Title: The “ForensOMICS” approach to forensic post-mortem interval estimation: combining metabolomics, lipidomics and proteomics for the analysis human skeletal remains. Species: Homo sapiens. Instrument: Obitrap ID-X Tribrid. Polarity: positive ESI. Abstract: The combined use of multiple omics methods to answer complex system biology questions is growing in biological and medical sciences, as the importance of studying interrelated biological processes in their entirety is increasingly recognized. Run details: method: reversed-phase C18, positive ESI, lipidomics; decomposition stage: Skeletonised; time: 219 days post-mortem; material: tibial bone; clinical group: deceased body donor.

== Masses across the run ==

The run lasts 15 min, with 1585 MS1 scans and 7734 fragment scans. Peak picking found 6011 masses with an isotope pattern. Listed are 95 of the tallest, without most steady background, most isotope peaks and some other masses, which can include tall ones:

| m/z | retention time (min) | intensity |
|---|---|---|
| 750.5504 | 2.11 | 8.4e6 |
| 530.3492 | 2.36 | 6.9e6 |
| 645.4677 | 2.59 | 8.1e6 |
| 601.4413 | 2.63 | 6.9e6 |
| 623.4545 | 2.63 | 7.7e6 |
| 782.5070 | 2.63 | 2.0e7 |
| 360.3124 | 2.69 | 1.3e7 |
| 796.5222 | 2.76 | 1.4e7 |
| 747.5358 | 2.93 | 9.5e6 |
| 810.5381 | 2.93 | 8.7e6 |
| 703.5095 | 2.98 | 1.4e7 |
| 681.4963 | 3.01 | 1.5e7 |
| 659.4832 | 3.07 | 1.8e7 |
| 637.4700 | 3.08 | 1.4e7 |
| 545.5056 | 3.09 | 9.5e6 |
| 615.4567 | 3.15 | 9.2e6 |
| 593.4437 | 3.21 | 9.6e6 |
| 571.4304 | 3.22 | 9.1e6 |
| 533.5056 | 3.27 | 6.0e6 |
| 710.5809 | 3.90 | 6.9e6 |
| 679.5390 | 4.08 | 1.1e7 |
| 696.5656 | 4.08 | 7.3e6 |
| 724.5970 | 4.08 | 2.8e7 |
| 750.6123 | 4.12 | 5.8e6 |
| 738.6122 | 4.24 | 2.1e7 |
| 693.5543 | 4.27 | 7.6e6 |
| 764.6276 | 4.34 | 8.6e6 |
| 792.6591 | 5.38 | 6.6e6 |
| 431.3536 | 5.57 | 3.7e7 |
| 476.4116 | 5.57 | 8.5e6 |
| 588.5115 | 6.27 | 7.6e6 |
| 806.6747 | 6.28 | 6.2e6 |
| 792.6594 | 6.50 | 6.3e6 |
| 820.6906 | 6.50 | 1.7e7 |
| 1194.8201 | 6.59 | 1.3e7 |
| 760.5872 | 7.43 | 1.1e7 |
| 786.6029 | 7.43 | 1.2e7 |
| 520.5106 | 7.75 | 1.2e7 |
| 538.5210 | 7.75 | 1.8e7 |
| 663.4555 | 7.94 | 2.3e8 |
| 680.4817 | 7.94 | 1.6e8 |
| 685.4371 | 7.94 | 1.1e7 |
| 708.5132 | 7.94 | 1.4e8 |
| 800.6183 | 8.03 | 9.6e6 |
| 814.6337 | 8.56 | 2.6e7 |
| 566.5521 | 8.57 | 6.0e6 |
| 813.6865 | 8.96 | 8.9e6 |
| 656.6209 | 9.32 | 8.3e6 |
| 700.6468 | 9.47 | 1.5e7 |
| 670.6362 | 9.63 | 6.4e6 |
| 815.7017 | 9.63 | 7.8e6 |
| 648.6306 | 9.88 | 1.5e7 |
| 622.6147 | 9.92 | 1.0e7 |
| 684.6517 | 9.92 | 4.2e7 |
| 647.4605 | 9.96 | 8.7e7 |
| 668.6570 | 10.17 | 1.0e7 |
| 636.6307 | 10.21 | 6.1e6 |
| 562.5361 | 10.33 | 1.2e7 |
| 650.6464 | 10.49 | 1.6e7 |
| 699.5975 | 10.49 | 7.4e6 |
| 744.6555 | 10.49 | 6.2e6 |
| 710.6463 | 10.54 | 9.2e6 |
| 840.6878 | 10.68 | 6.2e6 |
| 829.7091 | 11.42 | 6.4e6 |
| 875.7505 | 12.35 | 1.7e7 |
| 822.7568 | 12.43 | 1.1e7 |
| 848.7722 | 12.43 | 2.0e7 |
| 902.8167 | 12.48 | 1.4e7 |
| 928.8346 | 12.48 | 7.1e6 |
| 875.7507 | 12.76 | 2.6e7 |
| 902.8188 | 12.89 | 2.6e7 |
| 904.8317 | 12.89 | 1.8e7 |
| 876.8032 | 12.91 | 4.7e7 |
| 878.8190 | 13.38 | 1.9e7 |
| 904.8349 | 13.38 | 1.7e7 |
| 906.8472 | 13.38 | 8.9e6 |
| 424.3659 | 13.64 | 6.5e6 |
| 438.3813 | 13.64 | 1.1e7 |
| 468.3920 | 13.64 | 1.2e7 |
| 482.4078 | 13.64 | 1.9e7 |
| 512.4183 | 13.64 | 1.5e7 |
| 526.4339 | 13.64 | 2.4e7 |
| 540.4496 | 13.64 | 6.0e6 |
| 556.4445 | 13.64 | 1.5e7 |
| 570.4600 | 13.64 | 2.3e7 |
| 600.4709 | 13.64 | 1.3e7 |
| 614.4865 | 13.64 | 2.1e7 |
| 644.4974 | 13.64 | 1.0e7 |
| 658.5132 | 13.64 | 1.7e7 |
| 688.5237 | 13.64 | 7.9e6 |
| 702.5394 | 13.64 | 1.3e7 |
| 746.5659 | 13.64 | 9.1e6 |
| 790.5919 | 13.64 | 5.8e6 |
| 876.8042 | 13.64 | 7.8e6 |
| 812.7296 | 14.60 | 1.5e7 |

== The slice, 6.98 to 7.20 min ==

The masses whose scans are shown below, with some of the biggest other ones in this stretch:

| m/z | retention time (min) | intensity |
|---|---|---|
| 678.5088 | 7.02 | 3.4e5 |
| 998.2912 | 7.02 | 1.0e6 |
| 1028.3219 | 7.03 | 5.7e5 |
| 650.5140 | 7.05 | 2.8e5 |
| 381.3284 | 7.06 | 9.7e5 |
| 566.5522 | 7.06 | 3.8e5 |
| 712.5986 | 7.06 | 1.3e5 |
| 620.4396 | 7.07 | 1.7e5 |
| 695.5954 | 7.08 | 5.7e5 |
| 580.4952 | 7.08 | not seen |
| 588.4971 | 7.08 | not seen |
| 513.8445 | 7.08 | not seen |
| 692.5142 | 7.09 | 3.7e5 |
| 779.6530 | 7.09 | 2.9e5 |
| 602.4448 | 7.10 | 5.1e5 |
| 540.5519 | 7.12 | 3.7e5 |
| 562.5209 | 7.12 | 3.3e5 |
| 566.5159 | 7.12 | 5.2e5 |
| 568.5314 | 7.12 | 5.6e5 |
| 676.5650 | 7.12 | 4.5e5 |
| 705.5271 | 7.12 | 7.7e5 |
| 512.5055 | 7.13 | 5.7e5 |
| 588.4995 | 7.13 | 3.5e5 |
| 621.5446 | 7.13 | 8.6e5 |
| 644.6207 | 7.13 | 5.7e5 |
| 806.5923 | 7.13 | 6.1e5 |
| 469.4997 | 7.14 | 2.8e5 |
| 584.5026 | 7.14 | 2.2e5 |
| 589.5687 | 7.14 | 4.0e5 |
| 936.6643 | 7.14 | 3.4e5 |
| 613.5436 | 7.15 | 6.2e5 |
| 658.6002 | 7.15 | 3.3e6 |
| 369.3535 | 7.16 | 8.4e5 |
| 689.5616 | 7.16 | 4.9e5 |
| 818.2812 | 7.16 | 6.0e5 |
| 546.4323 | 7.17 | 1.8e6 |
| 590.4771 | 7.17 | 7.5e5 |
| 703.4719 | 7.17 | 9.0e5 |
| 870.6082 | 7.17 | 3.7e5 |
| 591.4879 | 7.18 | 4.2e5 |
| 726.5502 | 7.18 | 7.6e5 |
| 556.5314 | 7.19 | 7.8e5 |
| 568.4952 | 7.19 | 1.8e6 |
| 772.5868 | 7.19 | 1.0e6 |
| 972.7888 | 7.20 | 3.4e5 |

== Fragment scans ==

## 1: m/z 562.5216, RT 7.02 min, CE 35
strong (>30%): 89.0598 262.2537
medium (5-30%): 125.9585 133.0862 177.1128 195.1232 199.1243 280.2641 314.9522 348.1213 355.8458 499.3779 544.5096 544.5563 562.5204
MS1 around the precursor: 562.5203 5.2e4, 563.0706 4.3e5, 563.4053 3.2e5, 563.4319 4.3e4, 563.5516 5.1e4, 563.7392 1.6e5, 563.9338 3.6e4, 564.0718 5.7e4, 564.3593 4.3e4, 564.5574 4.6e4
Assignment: Tentatively the lipid Cer 36:3;O2 (C36H67NO3, [M+H]+). Estimated probability 0.62. The spectrum may be mixed.
Peaks: 262.2537 C18H32N+; 280.2641 C18H34NO+; 544.5096 C36H66NO2+ loss of H2O; 562.5204 precursor

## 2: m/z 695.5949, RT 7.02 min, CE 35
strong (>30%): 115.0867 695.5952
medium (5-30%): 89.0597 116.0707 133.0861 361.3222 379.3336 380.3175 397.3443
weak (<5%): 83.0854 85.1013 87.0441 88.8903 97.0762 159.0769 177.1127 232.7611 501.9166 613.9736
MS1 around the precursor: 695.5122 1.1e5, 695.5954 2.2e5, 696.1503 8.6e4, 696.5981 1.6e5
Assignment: Best ion formula, uncertain: C41H79N2O6+. Estimated probability 0.58.
Peaks: 83.0854 C6H11+; 85.1013 C6H13+; 87.0441 C4H7O2+; 97.0762 C5H9N2+; 115.0867 C5H11N2O+; 116.0707 C5H10NO2+; 159.0769 C6H11N2O3+; 361.3222 C23H41N2O+; 379.3336 C23H43N2O2+; 380.3175 C23H42NO3+; 397.3443 C23H45N2O3+; 695.5952 precursor

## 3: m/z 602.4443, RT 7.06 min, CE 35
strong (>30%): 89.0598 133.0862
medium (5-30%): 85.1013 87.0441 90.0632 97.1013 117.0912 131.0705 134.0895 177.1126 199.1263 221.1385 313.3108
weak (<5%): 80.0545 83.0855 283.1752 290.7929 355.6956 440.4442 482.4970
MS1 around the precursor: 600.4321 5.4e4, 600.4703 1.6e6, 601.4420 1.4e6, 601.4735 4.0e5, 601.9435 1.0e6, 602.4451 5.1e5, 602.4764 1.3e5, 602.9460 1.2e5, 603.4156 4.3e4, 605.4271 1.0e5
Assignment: By mass alone: 131.0705 C6H11O3+, 117.0912 C6H13O2+, 97.1013 C7H13+, 89.0598 C4H9O2+, 87.0441 C4H7O2+, 85.1013 C6H13+. Possible markers: 89.0598 (polyethylene glycol unit). The spectrum may be mixed.

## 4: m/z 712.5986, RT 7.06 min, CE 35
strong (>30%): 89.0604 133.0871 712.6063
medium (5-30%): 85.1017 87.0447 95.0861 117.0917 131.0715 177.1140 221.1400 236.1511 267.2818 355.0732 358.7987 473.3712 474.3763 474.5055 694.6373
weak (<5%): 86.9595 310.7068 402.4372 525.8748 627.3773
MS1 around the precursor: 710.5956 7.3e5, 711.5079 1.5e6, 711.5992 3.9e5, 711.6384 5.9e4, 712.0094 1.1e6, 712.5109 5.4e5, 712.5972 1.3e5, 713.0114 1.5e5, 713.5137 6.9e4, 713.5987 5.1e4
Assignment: By mass alone: 117.0917 C6H13O2+, 95.0861 C7H11+, 85.1017 C6H13+. The spectrum may be mixed.

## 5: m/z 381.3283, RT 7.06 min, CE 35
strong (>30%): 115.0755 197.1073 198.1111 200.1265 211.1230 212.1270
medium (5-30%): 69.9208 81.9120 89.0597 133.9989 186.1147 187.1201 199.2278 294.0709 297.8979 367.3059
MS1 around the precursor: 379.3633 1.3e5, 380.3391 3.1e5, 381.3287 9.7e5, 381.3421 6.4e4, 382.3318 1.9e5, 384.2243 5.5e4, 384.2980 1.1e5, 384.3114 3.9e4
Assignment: By mass alone: 115.0755 C6H11O2+, 89.0597 C4H9O2+. Possible markers: 89.0597 (polyethylene glycol unit).

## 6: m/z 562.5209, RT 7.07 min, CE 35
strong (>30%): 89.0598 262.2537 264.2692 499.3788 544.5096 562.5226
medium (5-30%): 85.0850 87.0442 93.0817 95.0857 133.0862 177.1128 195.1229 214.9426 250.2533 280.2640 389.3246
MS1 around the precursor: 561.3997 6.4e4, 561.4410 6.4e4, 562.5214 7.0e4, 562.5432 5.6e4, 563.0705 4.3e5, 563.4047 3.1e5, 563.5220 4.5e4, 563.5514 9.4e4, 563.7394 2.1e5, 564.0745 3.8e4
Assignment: Tentatively the lipid Cer 36:3;O2 (C36H67NO3, [M+H]+). Estimated probability 0.61. The spectrum may be mixed.
Peaks: 87.0442 C4H7O2+; 95.0857 C7H11+; 250.2533 C17H32N+; 262.2537 C18H32N+; 264.2692 C18H34N+; 280.2640 C18H34NO+; 544.5096 C36H66NO2+ loss of H2O; 562.5226 precursor

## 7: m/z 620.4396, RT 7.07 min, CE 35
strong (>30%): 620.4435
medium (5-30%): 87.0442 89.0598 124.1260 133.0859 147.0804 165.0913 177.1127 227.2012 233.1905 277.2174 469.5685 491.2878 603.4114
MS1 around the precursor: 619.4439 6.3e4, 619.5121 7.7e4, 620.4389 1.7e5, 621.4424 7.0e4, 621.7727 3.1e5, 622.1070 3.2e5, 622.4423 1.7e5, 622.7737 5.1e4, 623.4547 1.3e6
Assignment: Losses from the precursor: NH3 to 603.4114. By mass alone: 165.0913 C10H13O2+, 89.0598 C4H9O2+, 87.0442 C4H7O2+. Possible markers: 89.0598 (polyethylene glycol unit).

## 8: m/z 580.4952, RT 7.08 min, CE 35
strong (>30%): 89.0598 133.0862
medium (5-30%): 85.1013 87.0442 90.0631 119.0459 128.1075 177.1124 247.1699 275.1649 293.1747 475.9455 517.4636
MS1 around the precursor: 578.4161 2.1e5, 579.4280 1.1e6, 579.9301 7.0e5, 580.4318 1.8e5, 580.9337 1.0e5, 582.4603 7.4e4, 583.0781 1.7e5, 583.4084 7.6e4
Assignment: C35H66NO5+; most likely C35H62O5 as [M+NH4]+. No structure assigned. Estimated probability 0.88.
Peaks: 85.1013 C6H13+; 87.0442 C4H7O2+; 247.1699 C16H23O2+; 275.1649 C17H23O3+; 293.1747 C17H25O4+; 517.4636 C34H61O3+ loss of CH5NO2

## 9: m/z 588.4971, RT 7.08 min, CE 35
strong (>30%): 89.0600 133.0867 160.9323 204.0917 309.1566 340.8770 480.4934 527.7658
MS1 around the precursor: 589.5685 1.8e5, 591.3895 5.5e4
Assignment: Composition C35H67NNaO4+; not identified further. This ion alone may not settle the call.

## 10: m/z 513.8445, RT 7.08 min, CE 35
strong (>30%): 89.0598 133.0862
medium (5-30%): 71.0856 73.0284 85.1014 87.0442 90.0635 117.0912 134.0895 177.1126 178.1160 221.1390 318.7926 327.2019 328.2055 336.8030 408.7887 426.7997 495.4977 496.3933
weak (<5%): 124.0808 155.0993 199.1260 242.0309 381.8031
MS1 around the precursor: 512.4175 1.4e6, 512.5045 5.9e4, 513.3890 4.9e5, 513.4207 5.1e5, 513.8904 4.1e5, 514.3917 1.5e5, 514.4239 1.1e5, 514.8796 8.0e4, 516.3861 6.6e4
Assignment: By mass alone: 117.0912 C6H13O2+, 89.0598 C4H9O2+, 87.0442 C4H7O2+, 85.1014 C6H13+, 73.0284 C3H5O2+, 71.0856 C5H11+. Possible markers: 89.0598 (polyethylene glycol unit).

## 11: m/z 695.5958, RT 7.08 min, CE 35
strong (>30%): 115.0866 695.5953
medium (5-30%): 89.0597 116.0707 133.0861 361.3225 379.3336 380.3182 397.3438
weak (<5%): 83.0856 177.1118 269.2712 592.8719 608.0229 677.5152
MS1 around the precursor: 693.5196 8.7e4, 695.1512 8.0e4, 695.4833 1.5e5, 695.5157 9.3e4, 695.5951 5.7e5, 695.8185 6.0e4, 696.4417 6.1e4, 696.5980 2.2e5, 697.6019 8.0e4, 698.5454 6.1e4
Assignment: Best ion formula, uncertain: C41H79N2O6+. Estimated probability 0.58.
Peaks: 83.0856 C6H11+; 115.0866 C5H11N2O+; 116.0707 C5H10NO2+; 361.3225 C23H41N2O+; 379.3336 C23H43N2O2+; 380.3182 C26H40N2+•; 397.3438 C23H45N2O3+; 695.5953 precursor

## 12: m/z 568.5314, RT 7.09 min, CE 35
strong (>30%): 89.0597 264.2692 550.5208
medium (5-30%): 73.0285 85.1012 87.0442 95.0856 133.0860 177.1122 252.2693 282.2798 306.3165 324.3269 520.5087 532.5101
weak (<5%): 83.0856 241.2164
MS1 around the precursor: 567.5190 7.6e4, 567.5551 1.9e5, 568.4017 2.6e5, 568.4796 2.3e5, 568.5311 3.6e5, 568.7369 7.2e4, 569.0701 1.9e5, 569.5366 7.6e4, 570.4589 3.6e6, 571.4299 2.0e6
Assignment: C35H70NO4+; most likely C35H69NO4 as [M+H]+. No structure assigned. Estimated probability 0.98. Class: Sphingolipids. The spectrum may be mixed.
Peaks: 73.0285 C3H5O2+; 83.0856 C6H11+; 85.1012 C6H13+; 87.0442 C4H7O2+; 95.0856 C7H11+; 241.2164 C15H29O2+; 252.2693 C17H34N+; 264.2692 C18H34N+; 282.2798 C18H36NO+; 306.3165 C21H40N+; 324.3269 C21H42NO+; 520.5087 C34H66NO2+ loss of CH4O2; 532.5101 C35H66NO2+ loss of 2 H2O; 550.5208 C35H68NO3+ loss of H2O

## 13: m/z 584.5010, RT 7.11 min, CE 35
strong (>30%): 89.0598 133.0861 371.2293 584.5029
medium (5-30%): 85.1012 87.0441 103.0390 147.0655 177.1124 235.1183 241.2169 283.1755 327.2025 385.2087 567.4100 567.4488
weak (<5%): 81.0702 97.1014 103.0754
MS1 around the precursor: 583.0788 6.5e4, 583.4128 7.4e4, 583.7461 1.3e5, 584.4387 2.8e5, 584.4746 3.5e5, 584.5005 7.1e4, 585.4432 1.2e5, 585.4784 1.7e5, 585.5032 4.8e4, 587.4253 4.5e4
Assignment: Appears at about the same time as scan 1, and together they fit one molecule, C36H67NO3, as [M+H]+ there and [M+Na]+ here. Tentatively the lipid Cer 36:3;O2 (C36H67NO3, [M+Na]+). This ion alone may not settle the call. Estimated probability 0.65. The spectrum may be mixed.
Peaks: 81.0702 C6H9+; 85.1012 C6H13+; 87.0441 C4H7O2+; 97.1014 C7H13+; 103.0390 C4H7O3+; 103.0754 C5H11O2+; 241.2169 C15H29O2+; 584.5029 precursor

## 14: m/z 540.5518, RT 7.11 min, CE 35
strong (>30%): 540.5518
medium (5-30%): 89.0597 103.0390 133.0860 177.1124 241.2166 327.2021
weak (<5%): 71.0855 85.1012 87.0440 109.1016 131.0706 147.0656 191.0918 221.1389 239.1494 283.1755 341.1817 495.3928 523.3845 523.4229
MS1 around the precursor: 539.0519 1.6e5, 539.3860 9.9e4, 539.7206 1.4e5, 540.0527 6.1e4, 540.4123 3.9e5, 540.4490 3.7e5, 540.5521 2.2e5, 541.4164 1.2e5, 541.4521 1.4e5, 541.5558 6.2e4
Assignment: By mass alone: 147.0656 C6H11O4+, 131.0706 C6H11O3+, 103.0390 C4H7O3+, 89.0597 C4H9O2+, 87.0440 C4H7O2+, 85.1012 C6H13+, 71.0855 C5H11+. Possible markers: 89.0597 (polyethylene glycol unit). The spectrum may be mixed.

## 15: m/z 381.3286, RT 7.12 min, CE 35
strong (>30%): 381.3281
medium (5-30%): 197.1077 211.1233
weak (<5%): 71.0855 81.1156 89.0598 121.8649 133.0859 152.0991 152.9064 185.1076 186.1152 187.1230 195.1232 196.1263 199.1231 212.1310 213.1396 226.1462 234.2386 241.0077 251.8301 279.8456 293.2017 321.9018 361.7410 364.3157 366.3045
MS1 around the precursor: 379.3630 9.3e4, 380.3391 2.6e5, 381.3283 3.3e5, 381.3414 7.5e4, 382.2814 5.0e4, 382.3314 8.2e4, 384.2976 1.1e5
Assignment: By mass alone: 89.0598 C4H9O2+, 71.0855 C5H11+. Possible markers: 89.0598 (polyethylene glycol unit).

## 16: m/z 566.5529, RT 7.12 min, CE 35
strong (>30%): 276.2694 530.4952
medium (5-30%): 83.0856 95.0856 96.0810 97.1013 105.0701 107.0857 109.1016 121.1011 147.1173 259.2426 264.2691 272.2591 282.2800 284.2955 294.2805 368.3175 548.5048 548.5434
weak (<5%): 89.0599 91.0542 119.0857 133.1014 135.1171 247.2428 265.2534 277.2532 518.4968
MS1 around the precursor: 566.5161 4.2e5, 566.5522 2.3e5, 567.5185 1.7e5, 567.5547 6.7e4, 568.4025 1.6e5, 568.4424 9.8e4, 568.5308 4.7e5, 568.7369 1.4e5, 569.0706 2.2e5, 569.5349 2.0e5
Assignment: Tentatively the lipid Cer 36:1;O2 (C36H71NO3, [M+H]+). Estimated probability 0.56. The spectrum may be mixed.
Peaks: 83.0856 C6H11+; 91.0542 C7H7+; 95.0856 C7H11+; 96.0810 C6H10N+; 97.1013 C7H13+; 105.0701 C8H9+; 107.0857 C8H11+; 109.1016 C8H13+; 119.0857 C9H11+; 121.1011 C9H13+; 135.1171 C10H15+; 147.1173 C11H15+; 247.2428 C18H31+; 259.2426 C19H31+; 264.2691 C18H34N+; 265.2534 C18H33O+; 272.2591 C16H34NO2+; 276.2694 C19H34N+; 277.2532 C19H33O+; 282.2800 C18H36NO+; 284.2955 C18H38NO+; 294.2805 C19H36NO+; 368.3175 C22H42NO3+

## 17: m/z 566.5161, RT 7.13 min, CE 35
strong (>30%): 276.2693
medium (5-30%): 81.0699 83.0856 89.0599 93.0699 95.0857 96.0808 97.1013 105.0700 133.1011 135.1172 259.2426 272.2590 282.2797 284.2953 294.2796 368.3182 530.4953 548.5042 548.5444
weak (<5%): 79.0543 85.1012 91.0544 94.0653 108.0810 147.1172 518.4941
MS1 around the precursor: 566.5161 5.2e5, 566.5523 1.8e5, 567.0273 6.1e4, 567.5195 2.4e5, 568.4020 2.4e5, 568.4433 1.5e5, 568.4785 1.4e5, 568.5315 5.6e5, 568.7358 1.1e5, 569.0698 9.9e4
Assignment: C35H68NO4+; most likely C35H67NO4 as [M+H]+. No structure assigned. Estimated probability 0.98.
Peaks: 79.0543 C6H7+; 81.0699 C6H9+; 83.0856 C6H11+; 85.1012 C6H13+; 91.0544 C7H7+; 93.0699 C7H9+; 94.0653 C6H8N+; 95.0857 C7H11+; 96.0808 C6H10N+; 97.1013 C7H13+; 105.0700 C8H9+; 108.0810 C7H10N+; 135.1172 C10H15+; 147.1172 C11H15+; 259.2426 C19H31+; 272.2590 C16H34NO2+; 276.2693 C19H34N+; 282.2797 C18H36NO+; 284.2953 C18H38NO+; 294.2796 C19H36NO+; 518.4941 C34H64NO2+ loss of CH4O2; 530.4953 C35H64NO2+ loss of 2 H2O; 548.5042 C35H66NO3+ loss of H2O

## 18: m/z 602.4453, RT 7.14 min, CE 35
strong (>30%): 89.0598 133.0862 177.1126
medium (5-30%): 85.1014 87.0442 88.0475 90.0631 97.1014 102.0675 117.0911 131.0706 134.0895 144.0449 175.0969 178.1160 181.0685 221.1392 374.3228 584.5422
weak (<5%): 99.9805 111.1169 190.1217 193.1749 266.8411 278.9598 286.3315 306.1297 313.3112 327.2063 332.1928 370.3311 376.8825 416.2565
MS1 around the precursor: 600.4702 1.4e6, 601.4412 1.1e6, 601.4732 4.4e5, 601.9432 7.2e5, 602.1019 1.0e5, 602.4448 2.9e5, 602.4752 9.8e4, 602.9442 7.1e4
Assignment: By mass alone: 131.0706 C6H11O3+, 117.0911 C6H13O2+, 97.1014 C7H13+, 89.0598 C4H9O2+, 87.0442 C4H7O2+, 85.1014 C6H13+. Possible markers: 89.0598 (polyethylene glycol unit). The spectrum may be mixed.

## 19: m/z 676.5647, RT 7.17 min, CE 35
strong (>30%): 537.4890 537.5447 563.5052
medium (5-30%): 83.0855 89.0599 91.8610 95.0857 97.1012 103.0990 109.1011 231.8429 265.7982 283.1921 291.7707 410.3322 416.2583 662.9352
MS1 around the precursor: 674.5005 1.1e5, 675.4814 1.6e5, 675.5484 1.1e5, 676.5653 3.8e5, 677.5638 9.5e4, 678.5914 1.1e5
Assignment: By mass alone: 109.1011 C8H13+, 97.1012 C7H13+, 95.0857 C7H11+, 89.0599 C4H9O2+, 83.0855 C6H11+. Possible markers: 89.0599 (polyethylene glycol unit).

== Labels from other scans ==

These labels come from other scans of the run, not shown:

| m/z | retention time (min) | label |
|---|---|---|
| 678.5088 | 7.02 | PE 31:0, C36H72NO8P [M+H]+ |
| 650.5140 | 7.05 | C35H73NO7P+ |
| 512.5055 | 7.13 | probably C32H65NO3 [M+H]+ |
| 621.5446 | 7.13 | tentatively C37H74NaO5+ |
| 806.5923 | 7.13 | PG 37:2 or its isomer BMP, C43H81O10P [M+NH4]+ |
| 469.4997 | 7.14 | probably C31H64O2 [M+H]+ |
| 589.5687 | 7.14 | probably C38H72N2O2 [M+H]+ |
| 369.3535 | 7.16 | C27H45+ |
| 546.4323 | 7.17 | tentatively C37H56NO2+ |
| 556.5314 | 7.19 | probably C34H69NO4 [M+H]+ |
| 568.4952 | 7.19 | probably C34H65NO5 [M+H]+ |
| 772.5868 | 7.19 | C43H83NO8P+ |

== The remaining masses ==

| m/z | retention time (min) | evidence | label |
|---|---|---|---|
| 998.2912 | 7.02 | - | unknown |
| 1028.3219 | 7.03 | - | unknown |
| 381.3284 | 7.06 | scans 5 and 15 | unknown |
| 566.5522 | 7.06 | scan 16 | tentatively Cer 36:1;O2, C36H71NO3 [M+H]+ (the spectrum may be mixed) |
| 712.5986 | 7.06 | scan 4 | unknown |
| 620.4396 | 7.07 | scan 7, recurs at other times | unknown (perhaps background, or a peak's tail) |
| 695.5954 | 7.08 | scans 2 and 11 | tentatively C41H79N2O6+ |
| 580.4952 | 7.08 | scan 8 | probably C35H62O5 [M+NH4]+ (not in the survey scan, so doubtful) |
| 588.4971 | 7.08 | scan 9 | probably C35H67NNaO4+ (not in the survey scan, so doubtful) |
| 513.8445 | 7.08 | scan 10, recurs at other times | unknown (perhaps background, or a peak's tail) |
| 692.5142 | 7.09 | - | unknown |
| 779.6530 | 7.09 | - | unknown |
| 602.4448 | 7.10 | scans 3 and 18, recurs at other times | unknown (perhaps background, or a peak's tail) |
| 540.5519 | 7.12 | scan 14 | unknown |
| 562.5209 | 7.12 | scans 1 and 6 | tentatively Cer 36:3;O2, C36H67NO3 [M+H]+ (the spectrum may be mixed) |
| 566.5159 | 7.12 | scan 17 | probably C35H67NO4 [M+H]+ |
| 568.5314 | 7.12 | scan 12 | probably C35H69NO4 [M+H]+ (the spectrum may be mixed) |
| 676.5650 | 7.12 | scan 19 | unknown |
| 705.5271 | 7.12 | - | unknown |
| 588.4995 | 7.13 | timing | probably [M+Na]+ of the molecule that gives 566.5159 (C35H67NO4) |
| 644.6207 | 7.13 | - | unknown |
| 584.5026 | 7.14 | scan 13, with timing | probably [M+Na]+ of the molecule that gives 562.5209 (tentatively Cer 36:3;O2) |
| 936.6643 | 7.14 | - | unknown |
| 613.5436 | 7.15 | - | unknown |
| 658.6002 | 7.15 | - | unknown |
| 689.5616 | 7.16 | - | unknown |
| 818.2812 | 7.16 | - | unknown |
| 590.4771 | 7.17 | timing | probably [M+Na]+ of the molecule that gives 568.4952 (C34H65NO5) |
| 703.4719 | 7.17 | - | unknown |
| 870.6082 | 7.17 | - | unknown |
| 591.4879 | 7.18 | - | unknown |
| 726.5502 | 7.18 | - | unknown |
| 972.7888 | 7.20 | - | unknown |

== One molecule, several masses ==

- At 7.12 min, 2 masses probably come from one molecule, tentatively Cer 36:3;O2 (C36H67NO3): 562.5209 [M+H]+ and 584.5026 [M+Na]+.
- At 7.12 min, 2 masses probably come from one molecule, C35H67NO4: 566.5159 [M+H]+ and 588.4995 [M+Na]+.
- At 7.19 min, 2 masses probably come from one molecule, C34H65NO5: 568.4952 [M+H]+ and 590.4771 [M+Na]+.